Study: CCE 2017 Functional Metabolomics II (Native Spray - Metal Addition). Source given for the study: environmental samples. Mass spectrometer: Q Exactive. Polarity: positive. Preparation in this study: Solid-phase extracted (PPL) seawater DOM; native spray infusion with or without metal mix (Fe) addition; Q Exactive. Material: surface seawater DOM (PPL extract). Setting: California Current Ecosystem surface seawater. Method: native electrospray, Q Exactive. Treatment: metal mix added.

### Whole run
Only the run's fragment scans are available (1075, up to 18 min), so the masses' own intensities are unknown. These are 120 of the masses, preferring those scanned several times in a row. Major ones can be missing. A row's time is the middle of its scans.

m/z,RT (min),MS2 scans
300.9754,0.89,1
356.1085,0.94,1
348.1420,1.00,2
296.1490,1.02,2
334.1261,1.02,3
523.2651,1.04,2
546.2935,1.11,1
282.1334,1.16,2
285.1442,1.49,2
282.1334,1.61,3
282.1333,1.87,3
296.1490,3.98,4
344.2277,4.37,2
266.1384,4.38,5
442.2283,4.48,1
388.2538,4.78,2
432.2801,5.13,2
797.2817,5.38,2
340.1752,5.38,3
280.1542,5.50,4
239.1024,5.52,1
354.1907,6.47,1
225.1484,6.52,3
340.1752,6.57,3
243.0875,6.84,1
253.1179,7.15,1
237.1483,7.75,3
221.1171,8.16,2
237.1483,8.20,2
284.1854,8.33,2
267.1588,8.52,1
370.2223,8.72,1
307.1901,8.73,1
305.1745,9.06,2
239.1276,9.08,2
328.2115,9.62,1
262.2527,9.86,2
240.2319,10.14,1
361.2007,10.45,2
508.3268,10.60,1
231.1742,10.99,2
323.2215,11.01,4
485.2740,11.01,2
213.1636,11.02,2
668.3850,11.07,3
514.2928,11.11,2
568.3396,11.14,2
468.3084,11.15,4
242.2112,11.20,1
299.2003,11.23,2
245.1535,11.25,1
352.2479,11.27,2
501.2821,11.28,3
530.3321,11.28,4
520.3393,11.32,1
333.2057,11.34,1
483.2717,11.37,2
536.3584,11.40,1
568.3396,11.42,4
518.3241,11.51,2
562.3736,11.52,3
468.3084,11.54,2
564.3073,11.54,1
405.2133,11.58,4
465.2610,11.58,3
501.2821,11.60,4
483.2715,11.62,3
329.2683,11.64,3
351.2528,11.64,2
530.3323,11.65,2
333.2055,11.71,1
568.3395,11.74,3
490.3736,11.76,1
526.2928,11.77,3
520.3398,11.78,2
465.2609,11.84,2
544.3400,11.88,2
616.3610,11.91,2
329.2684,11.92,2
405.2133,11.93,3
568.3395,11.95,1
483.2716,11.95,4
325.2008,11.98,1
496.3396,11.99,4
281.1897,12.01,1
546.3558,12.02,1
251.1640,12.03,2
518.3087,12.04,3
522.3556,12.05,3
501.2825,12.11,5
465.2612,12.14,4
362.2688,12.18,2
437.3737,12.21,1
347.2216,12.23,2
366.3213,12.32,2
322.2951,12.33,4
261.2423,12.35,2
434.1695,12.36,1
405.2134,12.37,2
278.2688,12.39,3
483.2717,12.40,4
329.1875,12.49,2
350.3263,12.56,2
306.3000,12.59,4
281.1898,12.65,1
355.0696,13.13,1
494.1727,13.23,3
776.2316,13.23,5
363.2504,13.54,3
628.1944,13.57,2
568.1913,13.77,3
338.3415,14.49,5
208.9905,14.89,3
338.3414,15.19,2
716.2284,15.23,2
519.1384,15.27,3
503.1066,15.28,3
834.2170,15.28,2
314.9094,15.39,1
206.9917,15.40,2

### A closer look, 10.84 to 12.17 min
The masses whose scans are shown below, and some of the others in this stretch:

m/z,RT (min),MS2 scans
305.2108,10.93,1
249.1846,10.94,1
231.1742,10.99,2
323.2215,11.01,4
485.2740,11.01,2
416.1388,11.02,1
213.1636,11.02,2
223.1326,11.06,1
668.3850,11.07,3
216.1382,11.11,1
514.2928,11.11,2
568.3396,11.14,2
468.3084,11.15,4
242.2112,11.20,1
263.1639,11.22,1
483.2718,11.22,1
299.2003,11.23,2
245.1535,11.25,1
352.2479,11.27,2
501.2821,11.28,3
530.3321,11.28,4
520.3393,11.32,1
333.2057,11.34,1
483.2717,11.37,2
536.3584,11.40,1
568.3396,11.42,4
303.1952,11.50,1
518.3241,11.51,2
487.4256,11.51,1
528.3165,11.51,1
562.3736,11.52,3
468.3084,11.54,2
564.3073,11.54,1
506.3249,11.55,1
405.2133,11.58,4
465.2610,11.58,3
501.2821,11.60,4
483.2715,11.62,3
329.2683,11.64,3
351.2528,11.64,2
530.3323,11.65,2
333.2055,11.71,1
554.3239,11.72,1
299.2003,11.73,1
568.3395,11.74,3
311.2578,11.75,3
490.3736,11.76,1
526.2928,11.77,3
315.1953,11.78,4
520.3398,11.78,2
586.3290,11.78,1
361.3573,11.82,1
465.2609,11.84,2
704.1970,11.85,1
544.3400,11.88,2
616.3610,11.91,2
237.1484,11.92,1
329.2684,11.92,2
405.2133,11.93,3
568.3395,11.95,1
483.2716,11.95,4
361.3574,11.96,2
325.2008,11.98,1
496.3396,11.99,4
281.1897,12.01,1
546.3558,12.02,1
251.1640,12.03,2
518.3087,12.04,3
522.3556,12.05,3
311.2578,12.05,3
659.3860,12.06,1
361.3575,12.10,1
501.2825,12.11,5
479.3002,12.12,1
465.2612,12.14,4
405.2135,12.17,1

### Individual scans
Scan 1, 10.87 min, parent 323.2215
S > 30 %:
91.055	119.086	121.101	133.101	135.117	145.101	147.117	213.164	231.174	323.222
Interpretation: Composition C19H31O4+; not identified further. (p = 1.00).
Assigned peaks:
91.055 C7H7+
119.086 C9H11+
133.101 C10H13+
135.117 C10H15+
145.101 C11H13+
147.117 C11H15+
213.164 C16H21+
231.174 C16H23O+ (loss of C3H8O3)
323.222 C19H31O4+ precursor

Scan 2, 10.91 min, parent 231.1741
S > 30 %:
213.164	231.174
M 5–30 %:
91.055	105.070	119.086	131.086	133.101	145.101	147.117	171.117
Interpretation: Composition C16H23O+; not identified further. (p = 1.00).
Assigned peaks:
91.055 C7H7+
105.070 C8H9+
119.086 C9H11+
131.086 C10H11+
133.101 C10H13+ (loss of C6H10O)
145.101 C11H13+ (loss of C5H10O)
147.117 C11H15+ (loss of C5H8O)
171.117 C13H15+ (loss of C3H8O)
213.164 C16H21+ (loss of H2O)
231.174 C16H23O+ precursor

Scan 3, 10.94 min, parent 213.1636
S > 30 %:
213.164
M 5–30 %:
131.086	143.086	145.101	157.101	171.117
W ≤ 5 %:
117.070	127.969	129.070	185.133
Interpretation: Composition C16H21+; not identified further. (p = 1.00).
Assigned peaks:
117.070 C9H9+ (loss of C7H12)
129.070 C10H9+ (loss of C6H12)
131.086 C10H11+ (loss of C6H10)
143.086 C11H11+ (loss of C5H10)
145.101 C11H13+ (loss of C5H8)
157.101 C12H13+ (loss of C4H8)
171.117 C13H15+ (loss of C3H6)
185.133 C14H17+ (loss of C2H4)
213.164 C16H21+ precursor

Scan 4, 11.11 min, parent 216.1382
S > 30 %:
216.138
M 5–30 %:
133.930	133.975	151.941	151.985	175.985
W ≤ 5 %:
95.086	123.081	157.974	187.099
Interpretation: Likely formula C14H17NO ([M+H]+, ion C14H18NO+).

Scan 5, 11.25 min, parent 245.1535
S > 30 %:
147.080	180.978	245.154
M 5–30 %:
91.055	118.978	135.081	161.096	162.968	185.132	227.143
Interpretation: Composition C16H21O2+; not identified further. (p = 1.00).
Assigned peaks:
91.055 C7H7+
135.081 C9H11O+
147.080 C10H11O+ (loss of C6H10O)
161.096 C11H13O+ (loss of C5H8O)
185.132 C14H17+ (loss of C2H4O2)
227.143 C16H19O+ (loss of H2O)
245.154 C16H21O2+ precursor

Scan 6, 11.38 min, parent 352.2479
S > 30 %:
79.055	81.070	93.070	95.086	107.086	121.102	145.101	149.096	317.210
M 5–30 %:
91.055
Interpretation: Tentatively the lipid FA 20:5;O2 (C20H30O4, [M+NH4]+). (p = 0.52).
Assigned peaks:
79.055 C6H7+
81.070 C6H9+
91.055 C7H7+
93.070 C7H9+
95.086 C7H11+
107.086 C8H11+
145.101 C11H13+
149.096 C10H13O+

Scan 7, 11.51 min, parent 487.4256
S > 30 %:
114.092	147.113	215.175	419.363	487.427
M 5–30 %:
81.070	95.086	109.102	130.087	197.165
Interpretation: Ion formula probably C31H55N2O2+. (p = 0.89).
Assigned peaks:
81.070 C6H9+
95.086 C7H11+
109.102 C8H13+
114.092 C6H12NO+
130.087 C6H12NO2+
147.113 C6H15N2O2+
197.165 C11H21N2O+
215.175 C11H23N2O2+
487.427 C31H55N2O2+ precursor

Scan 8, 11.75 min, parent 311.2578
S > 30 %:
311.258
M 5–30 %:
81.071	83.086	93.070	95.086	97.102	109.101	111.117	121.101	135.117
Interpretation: Composition C19H35O3+; not identified further. (p = 1.00).
Assigned peaks:
81.071 C6H9+
83.086 C6H11+
93.070 C7H9+
95.086 C7H11+
97.102 C7H13+
109.101 C8H13+
111.117 C8H15+
135.117 C10H15+
311.258 C19H35O3+ precursor

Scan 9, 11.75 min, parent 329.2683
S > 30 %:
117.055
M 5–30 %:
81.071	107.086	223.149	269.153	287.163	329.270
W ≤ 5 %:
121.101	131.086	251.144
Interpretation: Ion formula probably C19H37O4+. (p = 0.79).
Assigned peaks:
81.071 C6H9+
107.086 C8H11+
117.055 C5H9O3+
131.086 C10H11+
329.270 C19H37O4+ precursor

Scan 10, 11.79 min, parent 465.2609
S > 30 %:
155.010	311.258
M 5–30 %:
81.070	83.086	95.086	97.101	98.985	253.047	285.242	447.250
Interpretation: Tentatively the lipid LPG 16:1 (C22H43O9P, [M+H-H2O]+). (p = 0.58).
Assigned peaks:
81.070 C6H9+
83.086 C6H11+
95.086 C7H11+
97.101 C7H13+
98.985 H4O4P+
155.010 C3H8O5P+
253.047 C8H14O7P+
311.258 C19H35O3+

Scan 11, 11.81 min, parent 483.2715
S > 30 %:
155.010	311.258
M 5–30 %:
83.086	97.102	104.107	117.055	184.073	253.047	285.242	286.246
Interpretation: Likely formula C22H43O9P ([M+H]+, ion C22H44O9P+). (p = 0.94). Class: Glycerophospholipids.
Assigned peaks:
83.086 C6H11+
97.102 C7H13+
117.055 C5H9O3+
155.010 C3H8O5P+
285.242 C17H33O3+
311.258 C19H35O3+

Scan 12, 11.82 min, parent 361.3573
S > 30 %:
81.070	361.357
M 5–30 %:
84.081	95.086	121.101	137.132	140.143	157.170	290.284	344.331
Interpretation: Likely formula C24H44N2 ([M+H]+, ion C24H45N2+). (p = 0.97).
Possible structures for C24H44N2 [M+H]+ (probability):
CC(C)=CCCC(C)=CCCC(C)=CCN(CC=C(C)C)CCCCN (in silico) 21%
something else 79%
Assigned peaks:
81.070 C6H9+
84.081 C5H10N+
95.086 C7H11+
137.132 C10H17+
140.143 C9H18N+
157.170 C9H21N2+
290.284 C20H36N+ (loss of C4H9N)
344.331 C24H42N+ (loss of NH3)
361.357 C24H45N2+ precursor

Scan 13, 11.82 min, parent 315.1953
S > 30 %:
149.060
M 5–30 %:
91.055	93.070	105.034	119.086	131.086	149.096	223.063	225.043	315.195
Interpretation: Composition C20H27O3+; not identified further. (p = 1.00).
Assigned peaks:
91.055 C7H7+
93.070 C7H9+
105.034 C7H5O+
119.086 C9H11+
131.086 C10H11+
149.060 C9H9O2+
149.096 C10H13O+
315.195 C20H27O3+ precursor

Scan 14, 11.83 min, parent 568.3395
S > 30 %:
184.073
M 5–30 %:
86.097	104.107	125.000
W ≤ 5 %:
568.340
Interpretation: Level 3: LPC 22:6 | C30H50NO7P | [M+H]+. The chain is known only by its carbons and double bonds.
Assigned peaks:
86.097 C5H12N+
104.107 C5H14NO+
125.000 C2H6O4P+
184.073 C5H15NO4P+
568.340 C30H51NO7P+ precursor

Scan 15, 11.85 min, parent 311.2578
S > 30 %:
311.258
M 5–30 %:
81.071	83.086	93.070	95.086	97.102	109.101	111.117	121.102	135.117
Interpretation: Composition C19H35O3+; not identified further. (p = 1.00). Class: Glycerolipids.
Assigned peaks:
81.071 C6H9+
83.086 C6H11+
93.070 C7H9+
95.086 C7H11+
97.102 C7H13+
109.101 C8H13+
111.117 C8H15+
135.117 C10H15+
311.258 C19H35O3+ precursor

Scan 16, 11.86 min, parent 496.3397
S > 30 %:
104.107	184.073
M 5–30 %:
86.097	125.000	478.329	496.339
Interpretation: Fragments are those of a lysophosphatidylcholine. Mass fits LPC 16:0, C24H50NO7P, as [M+H]+. The spectrum gives chain length, not branching or attachment site.
Assigned peaks:
86.097 C5H12N+
104.107 C5H14NO+
125.000 C2H6O4P+
184.073 C5H15NO4P+
478.329 C24H49NO6P+ (loss of H2O)
496.339 C24H51NO7P+ precursor

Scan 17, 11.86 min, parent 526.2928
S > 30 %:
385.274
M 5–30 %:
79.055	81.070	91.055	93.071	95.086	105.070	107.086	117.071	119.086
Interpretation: lysophosphatidylethanolamine; LPE 22:6; C27H44NO7P; [M+H]+. The chain is known only by its carbons and double bonds.
Assigned peaks:
79.055 C6H7+
81.070 C6H9+
91.055 C7H7+
93.071 C7H9+
95.086 C7H11+
105.070 C8H9+
107.086 C8H11+
117.071 C9H9+
119.086 C9H11+

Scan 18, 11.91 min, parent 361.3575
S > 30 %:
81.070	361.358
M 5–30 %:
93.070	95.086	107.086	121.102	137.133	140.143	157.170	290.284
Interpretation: Likely formula C24H44N2 ([M+H]+, ion C24H45N2+). (p = 0.96).
Possible structures for C24H44N2 [M+H]+ (probability):
CC(C)=CCCC(C)=CCCC(C)=CCN(CC=C(C)C)CCCCN (in silico) 21%
something else 79%
Assigned peaks:
81.070 C6H9+
93.070 C7H9+
95.086 C7H11+
107.086 C8H11+
137.133 C10H17+
140.143 C9H18N+
157.170 C9H21N2+
290.284 C20H36N+ (loss of C4H9N)
361.358 C24H45N2+ precursor

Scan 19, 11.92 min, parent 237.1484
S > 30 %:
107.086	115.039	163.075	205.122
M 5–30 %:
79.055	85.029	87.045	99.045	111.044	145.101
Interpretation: Composition C14H21O3+; not identified further. (p = 0.99).
Assigned peaks:
79.055 C6H7+
85.029 C4H5O2+
87.045 C4H7O2+
99.045 C5H7O2+
107.086 C8H11+
111.044 C6H7O2+
115.039 C5H7O3+
145.101 C11H13+ (loss of C3H8O3)
163.075 C10H11O2+ (loss of C4H10O)
205.122 C13H17O2+ (loss of CH4O)

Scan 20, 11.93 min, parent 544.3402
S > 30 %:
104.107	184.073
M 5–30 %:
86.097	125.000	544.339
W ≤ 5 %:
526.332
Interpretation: [M+H]+ of LPC 20:4, C28H50NO7P (rule-based lipid annotation). Double-bond position and branching are not determined.
Assigned peaks:
86.097 C5H12N+
104.107 C5H14NO+
125.000 C2H6O4P+
184.073 C5H15NO4P+
544.339 C28H51NO7P+ precursor

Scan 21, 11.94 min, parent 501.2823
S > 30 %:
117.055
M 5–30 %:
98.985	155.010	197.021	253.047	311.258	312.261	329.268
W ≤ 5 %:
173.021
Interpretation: Tentatively the lipid LPG 16:0;O (C22H45O10P, [M+H]+). (p = 0.75).
Assigned peaks:
98.985 H4O4P+
117.055 C5H9O3+
155.010 C3H8O5P+
173.021 C3H10O6P+
197.021 C5H10O6P+
253.047 C8H14O7P+
311.258 C19H35O3+
329.268 C19H37O4+

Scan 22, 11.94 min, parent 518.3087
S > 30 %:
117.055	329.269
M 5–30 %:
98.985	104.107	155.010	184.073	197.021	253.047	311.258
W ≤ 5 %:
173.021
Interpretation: Comes out with scan 21, and together they fit one molecule, C22H45O10P, as [M+H]+ there and [M+NH4]+ here. Tentatively the lipid LPG 16:0;O (C22H45O10P, [M+NH4]+). (p = 0.50).
Assigned peaks:
98.985 H4O4P+
117.055 C5H9O3+
155.010 C3H8O5P+
184.073 C5H15NO4P+
197.021 C5H10O6P+
253.047 C8H14O7P+
311.258 C19H35O3+
329.269 C19H37O4+

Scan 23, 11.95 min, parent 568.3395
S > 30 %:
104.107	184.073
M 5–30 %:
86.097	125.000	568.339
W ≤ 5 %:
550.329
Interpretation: LPC 22:6, C30H50NO7P, [M+H]+; lysophosphatidylcholine by its class-specific fragments.
Assigned peaks:
86.097 C5H12N+
104.107 C5H14NO+
125.000 C2H6O4P+
184.073 C5H15NO4P+
568.339 C30H51NO7P+ precursor

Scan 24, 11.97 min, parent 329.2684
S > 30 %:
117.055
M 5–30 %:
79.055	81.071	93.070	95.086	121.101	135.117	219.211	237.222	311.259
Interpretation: Composition C19H37O4+; not identified further. (p = 1.00).
Assigned peaks:
79.055 C6H7+
81.071 C6H9+
93.070 C7H9+
95.086 C7H11+
117.055 C5H9O3+
135.117 C10H15+
219.211 C16H27+
237.222 C16H29O+ (loss of C3H8O3)
311.259 C19H35O3+ (loss of H2O)

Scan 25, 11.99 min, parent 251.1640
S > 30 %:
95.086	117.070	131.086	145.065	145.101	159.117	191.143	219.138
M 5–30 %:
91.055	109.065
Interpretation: Composition C15H23O3+; not identified further. (p = 1.00).
Assigned peaks:
91.055 C7H7+
95.086 C7H11+
109.065 C7H9O+
117.070 C9H9+
131.086 C10H11+
145.101 C11H13+
159.117 C12H15+ (loss of C3H8O3)
191.143 C13H19O+ (loss of C2H4O2)
219.138 C14H19O2+ (loss of CH4O)

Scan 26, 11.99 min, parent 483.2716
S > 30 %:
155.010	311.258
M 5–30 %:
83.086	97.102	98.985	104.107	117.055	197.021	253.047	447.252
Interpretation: Likely formula C22H43O9P ([M+H]+, ion C22H44O9P+). (p = 0.96). Class: Glycerophospholipids.
Assigned peaks:
83.086 C6H11+
97.102 C7H13+
98.985 H4O4P+
117.055 C5H9O3+
155.010 C3H8O5P+
197.021 C5H10O6P+
253.047 C8H14O7P+
311.258 C19H35O3+
447.252 C22H40O7P+ (loss of 2 H2O)

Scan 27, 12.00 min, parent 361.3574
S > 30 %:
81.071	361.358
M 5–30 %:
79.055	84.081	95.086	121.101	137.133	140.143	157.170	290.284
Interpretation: Likely formula C24H44N2 ([M+H]+, ion C24H45N2+). (p = 0.96).
Possible structures for C24H44N2 [M+H]+ (probability):
CC(C)=CCCC(C)=CCCC(C)=CCN(CC=C(C)C)CCCCN (in silico) 21%
something else 79%
Assigned peaks:
79.055 C6H7+
81.071 C6H9+
84.081 C5H10N+
95.086 C7H11+
137.133 C10H17+
140.143 C9H18N+
157.170 C9H21N2+
290.284 C20H36N+ (loss of C4H9N)
361.358 C24H45N2+ precursor

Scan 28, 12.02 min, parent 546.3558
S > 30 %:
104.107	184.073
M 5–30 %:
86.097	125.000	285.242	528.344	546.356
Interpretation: lysophosphatidylcholine; LPC 20:3; C28H52NO7P; [M+H]+. Double-bond position and branching are not determined.
Assigned peaks:
86.097 C5H12N+
104.107 C5H14NO+
125.000 C2H6O4P+
184.073 C5H15NO4P+
285.242 C17H33O3+
528.344 C28H51NO6P+ (loss of H2O)
546.356 C28H53NO7P+ precursor

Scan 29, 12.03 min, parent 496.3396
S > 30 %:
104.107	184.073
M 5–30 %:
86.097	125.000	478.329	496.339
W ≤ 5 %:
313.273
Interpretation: Lipid: LPC 16:0 (C24H50NO7P, [M+H]+). Branching and the place of the chain on the backbone are not determined.
Assigned peaks:
86.097 C5H12N+
104.107 C5H14NO+
125.000 C2H6O4P+
184.073 C5H15NO4P+
478.329 C24H49NO6P+ (loss of H2O)
496.339 C24H51NO7P+ precursor

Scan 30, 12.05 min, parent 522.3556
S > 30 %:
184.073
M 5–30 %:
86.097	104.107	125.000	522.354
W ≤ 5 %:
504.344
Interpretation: LPC 18:1, C26H52NO7P, [M+H]+; lysophosphatidylcholine by its class-specific fragments. The chain is known only by its carbons and double bonds.
Assigned peaks:
86.097 C5H12N+
104.107 C5H14NO+
125.000 C2H6O4P+
184.073 C5H15NO4P+
522.354 C26H53NO7P+ precursor

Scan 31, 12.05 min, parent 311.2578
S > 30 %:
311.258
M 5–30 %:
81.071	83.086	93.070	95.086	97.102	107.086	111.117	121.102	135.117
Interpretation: Composition C19H35O3+; not identified further. (p = 1.00). Class: Glycerolipids.
Assigned peaks:
81.071 C6H9+
83.086 C6H11+
93.070 C7H9+
95.086 C7H11+
97.102 C7H13+
107.086 C8H11+
111.117 C8H15+
135.117 C10H15+
311.258 C19H35O3+ precursor

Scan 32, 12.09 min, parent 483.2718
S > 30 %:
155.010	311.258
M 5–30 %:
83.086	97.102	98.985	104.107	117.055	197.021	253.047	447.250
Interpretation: Likely formula C22H43O9P ([M+H]+, ion C22H44O9P+). (p = 0.97).
Assigned peaks:
83.086 C6H11+
97.102 C7H13+
98.985 H4O4P+
117.055 C5H9O3+
155.010 C3H8O5P+
197.021 C5H10O6P+
253.047 C8H14O7P+
311.258 C19H35O3+

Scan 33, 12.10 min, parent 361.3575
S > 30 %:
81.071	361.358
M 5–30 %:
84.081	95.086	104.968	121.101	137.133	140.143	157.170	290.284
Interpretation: Likely formula C24H44N2 ([M+H]+, ion C24H45N2+). (p = 0.94).
Possible structures for C24H44N2 [M+H]+ (probability):
CC(C)=CCCC(C)=CCCC(C)=CCN(CC=C(C)C)CCCCN (in silico) 21%
something else 79%
Assigned peaks:
81.071 C6H9+
84.081 C5H10N+
95.086 C7H11+
137.133 C10H17+
140.143 C9H18N+
157.170 C9H21N2+
361.358 C24H45N2+ precursor

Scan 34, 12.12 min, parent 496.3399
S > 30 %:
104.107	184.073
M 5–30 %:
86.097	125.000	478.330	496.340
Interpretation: LPC 16:0, C24H50NO7P, [M+H]+; lysophosphatidylcholine by its class-specific fragments. The spectrum gives chain length, not branching or attachment site.
Assigned peaks:
86.097 C5H12N+
104.107 C5H14NO+
125.000 C2H6O4P+
184.073 C5H15NO4P+
478.330 C24H49NO6P+ (loss of H2O)
496.340 C24H51NO7P+ precursor

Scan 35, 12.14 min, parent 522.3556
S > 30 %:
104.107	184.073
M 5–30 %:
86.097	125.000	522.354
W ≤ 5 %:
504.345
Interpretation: lysophosphatidylcholine; LPC 18:1; C26H52NO7P; [M+H]+. The chain is known only by its carbons and double bonds.
Assigned peaks:
86.097 C5H12N+
104.107 C5H14NO+
125.000 C2H6O4P+
184.073 C5H15NO4P+
522.354 C26H53NO7P+ precursor

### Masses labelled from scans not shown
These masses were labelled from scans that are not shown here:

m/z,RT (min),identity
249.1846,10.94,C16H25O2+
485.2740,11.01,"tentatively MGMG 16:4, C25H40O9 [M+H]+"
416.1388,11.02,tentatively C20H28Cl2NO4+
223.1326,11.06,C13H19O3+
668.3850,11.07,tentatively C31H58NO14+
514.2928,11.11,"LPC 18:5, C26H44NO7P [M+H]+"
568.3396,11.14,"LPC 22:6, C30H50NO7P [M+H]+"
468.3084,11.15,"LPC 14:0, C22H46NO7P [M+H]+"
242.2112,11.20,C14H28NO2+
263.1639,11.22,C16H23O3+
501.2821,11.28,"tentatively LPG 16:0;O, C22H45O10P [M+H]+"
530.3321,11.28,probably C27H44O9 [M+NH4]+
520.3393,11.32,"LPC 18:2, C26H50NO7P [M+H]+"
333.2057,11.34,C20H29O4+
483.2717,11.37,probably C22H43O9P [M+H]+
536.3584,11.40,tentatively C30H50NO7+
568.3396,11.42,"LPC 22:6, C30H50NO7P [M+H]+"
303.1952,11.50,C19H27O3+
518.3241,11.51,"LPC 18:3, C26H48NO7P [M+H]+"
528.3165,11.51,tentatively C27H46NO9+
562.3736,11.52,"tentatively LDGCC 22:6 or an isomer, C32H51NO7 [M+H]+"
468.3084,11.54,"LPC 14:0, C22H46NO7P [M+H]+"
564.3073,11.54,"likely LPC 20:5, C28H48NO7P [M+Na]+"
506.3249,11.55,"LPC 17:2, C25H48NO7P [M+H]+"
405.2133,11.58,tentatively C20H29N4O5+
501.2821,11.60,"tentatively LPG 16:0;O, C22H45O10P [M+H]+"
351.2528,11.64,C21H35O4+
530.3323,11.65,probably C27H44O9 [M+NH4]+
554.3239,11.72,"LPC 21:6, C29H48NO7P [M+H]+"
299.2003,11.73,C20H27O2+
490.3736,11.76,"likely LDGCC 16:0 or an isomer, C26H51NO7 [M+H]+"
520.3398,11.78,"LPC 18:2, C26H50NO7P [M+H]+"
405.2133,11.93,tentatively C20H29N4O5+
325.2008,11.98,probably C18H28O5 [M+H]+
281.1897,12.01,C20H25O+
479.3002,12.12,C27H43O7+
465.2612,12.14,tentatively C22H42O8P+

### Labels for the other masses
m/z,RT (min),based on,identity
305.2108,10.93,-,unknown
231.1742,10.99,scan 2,C16H23O+
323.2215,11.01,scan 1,C19H31O4+
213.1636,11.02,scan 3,C16H21+
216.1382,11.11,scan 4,probably C14H17NO [M+H]+
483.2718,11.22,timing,probably [M+H-H2O]+ of the molecule that gives 501.2821 (tentatively LPG 16:0;O)
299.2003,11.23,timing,probably [M+H-2H2O]+ of the molecule that gives 352.2479 (tentatively FA 20:5;O2)
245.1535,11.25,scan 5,C16H21O2+
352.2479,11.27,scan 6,"tentatively FA 20:5;O2, C20H30O4 [M+NH4]+"
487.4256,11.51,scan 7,tentatively C31H55N2O2+
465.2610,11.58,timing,probably [M+H-2H2O]+ of the molecule that gives 501.2821 (tentatively LPG 16:0;O)
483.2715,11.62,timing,probably [M+H-H2O]+ of the molecule that gives 501.2821 (tentatively LPG 16:0;O)
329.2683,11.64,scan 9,tentatively C19H37O4+
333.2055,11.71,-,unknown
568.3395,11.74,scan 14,"LPC 22:6, C30H50NO7P [M+H]+"
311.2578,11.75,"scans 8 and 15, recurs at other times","C19H35O3+ (perhaps background, or a peak's tail)"
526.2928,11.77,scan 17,"LPE 22:6, C27H44NO7P [M+H]+"
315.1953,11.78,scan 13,C20H27O3+
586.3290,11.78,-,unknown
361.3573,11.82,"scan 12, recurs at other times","probably C24H44N2 [M+H]+ (perhaps background, or a peak's tail)"
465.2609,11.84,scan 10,"tentatively LPG 16:1, C22H43O9P [M+H-H2O]+"
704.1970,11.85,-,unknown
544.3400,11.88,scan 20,"LPC 20:4, C28H50NO7P [M+H]+"
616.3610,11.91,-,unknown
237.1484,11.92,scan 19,C14H21O3+
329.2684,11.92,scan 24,C19H37O4+
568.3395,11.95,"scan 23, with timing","LPC 22:6, C30H50NO7P [M+H]+, though it may just be [M+Na]+ of the molecule that gives 546.3558 (LPC 20:3)"
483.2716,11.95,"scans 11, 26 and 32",probably C22H43O9P [M+H]+
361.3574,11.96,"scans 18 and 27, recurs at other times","probably C24H44N2 [M+H]+ (perhaps background, or a peak's tail)"
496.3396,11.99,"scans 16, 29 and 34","LPC 16:0, C24H50NO7P [M+H]+"
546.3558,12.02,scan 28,"LPC 20:3, C28H52NO7P [M+H]+"
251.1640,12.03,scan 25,C15H23O3+
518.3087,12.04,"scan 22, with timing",probably [M+NH4]+ of the molecule that gives 501.2825 (tentatively LPG 16:0;O)
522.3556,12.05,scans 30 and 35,"LPC 18:1, C26H52NO7P [M+H]+"
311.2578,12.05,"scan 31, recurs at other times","C19H35O3+ (perhaps background, or a peak's tail)"
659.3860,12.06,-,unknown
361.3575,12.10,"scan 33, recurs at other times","probably C24H44N2 [M+H]+ (perhaps background, or a peak's tail)"
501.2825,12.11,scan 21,"tentatively LPG 16:0;O, C22H45O10P [M+H]+"
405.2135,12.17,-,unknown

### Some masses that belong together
- At 11.27 min, 2 masses probably come from one molecule, tentatively FA 20:5;O2 (C20H30O4): 352.2479 [M+NH4]+ and 299.2003 [M+H-2H2O]+.
- At 11.28 min, 2 masses probably come from one molecule, tentatively LPG 16:0;O (C22H45O10P): 501.2821 [M+H]+ and 483.2718 [M+H-H2O]+.
- At 11.60 min, 3 masses probably come from one molecule, tentatively LPG 16:0;O (C22H45O10P): 501.2821 [M+H]+, 483.2715 [M+H-H2O]+ and 465.2610 [M+H-2H2O]+.
- At 12.11 min, 2 masses probably come from one molecule, tentatively LPG 16:0;O (C22H45O10P): 501.2825 [M+H]+ and 518.3087 [M+NH4]+.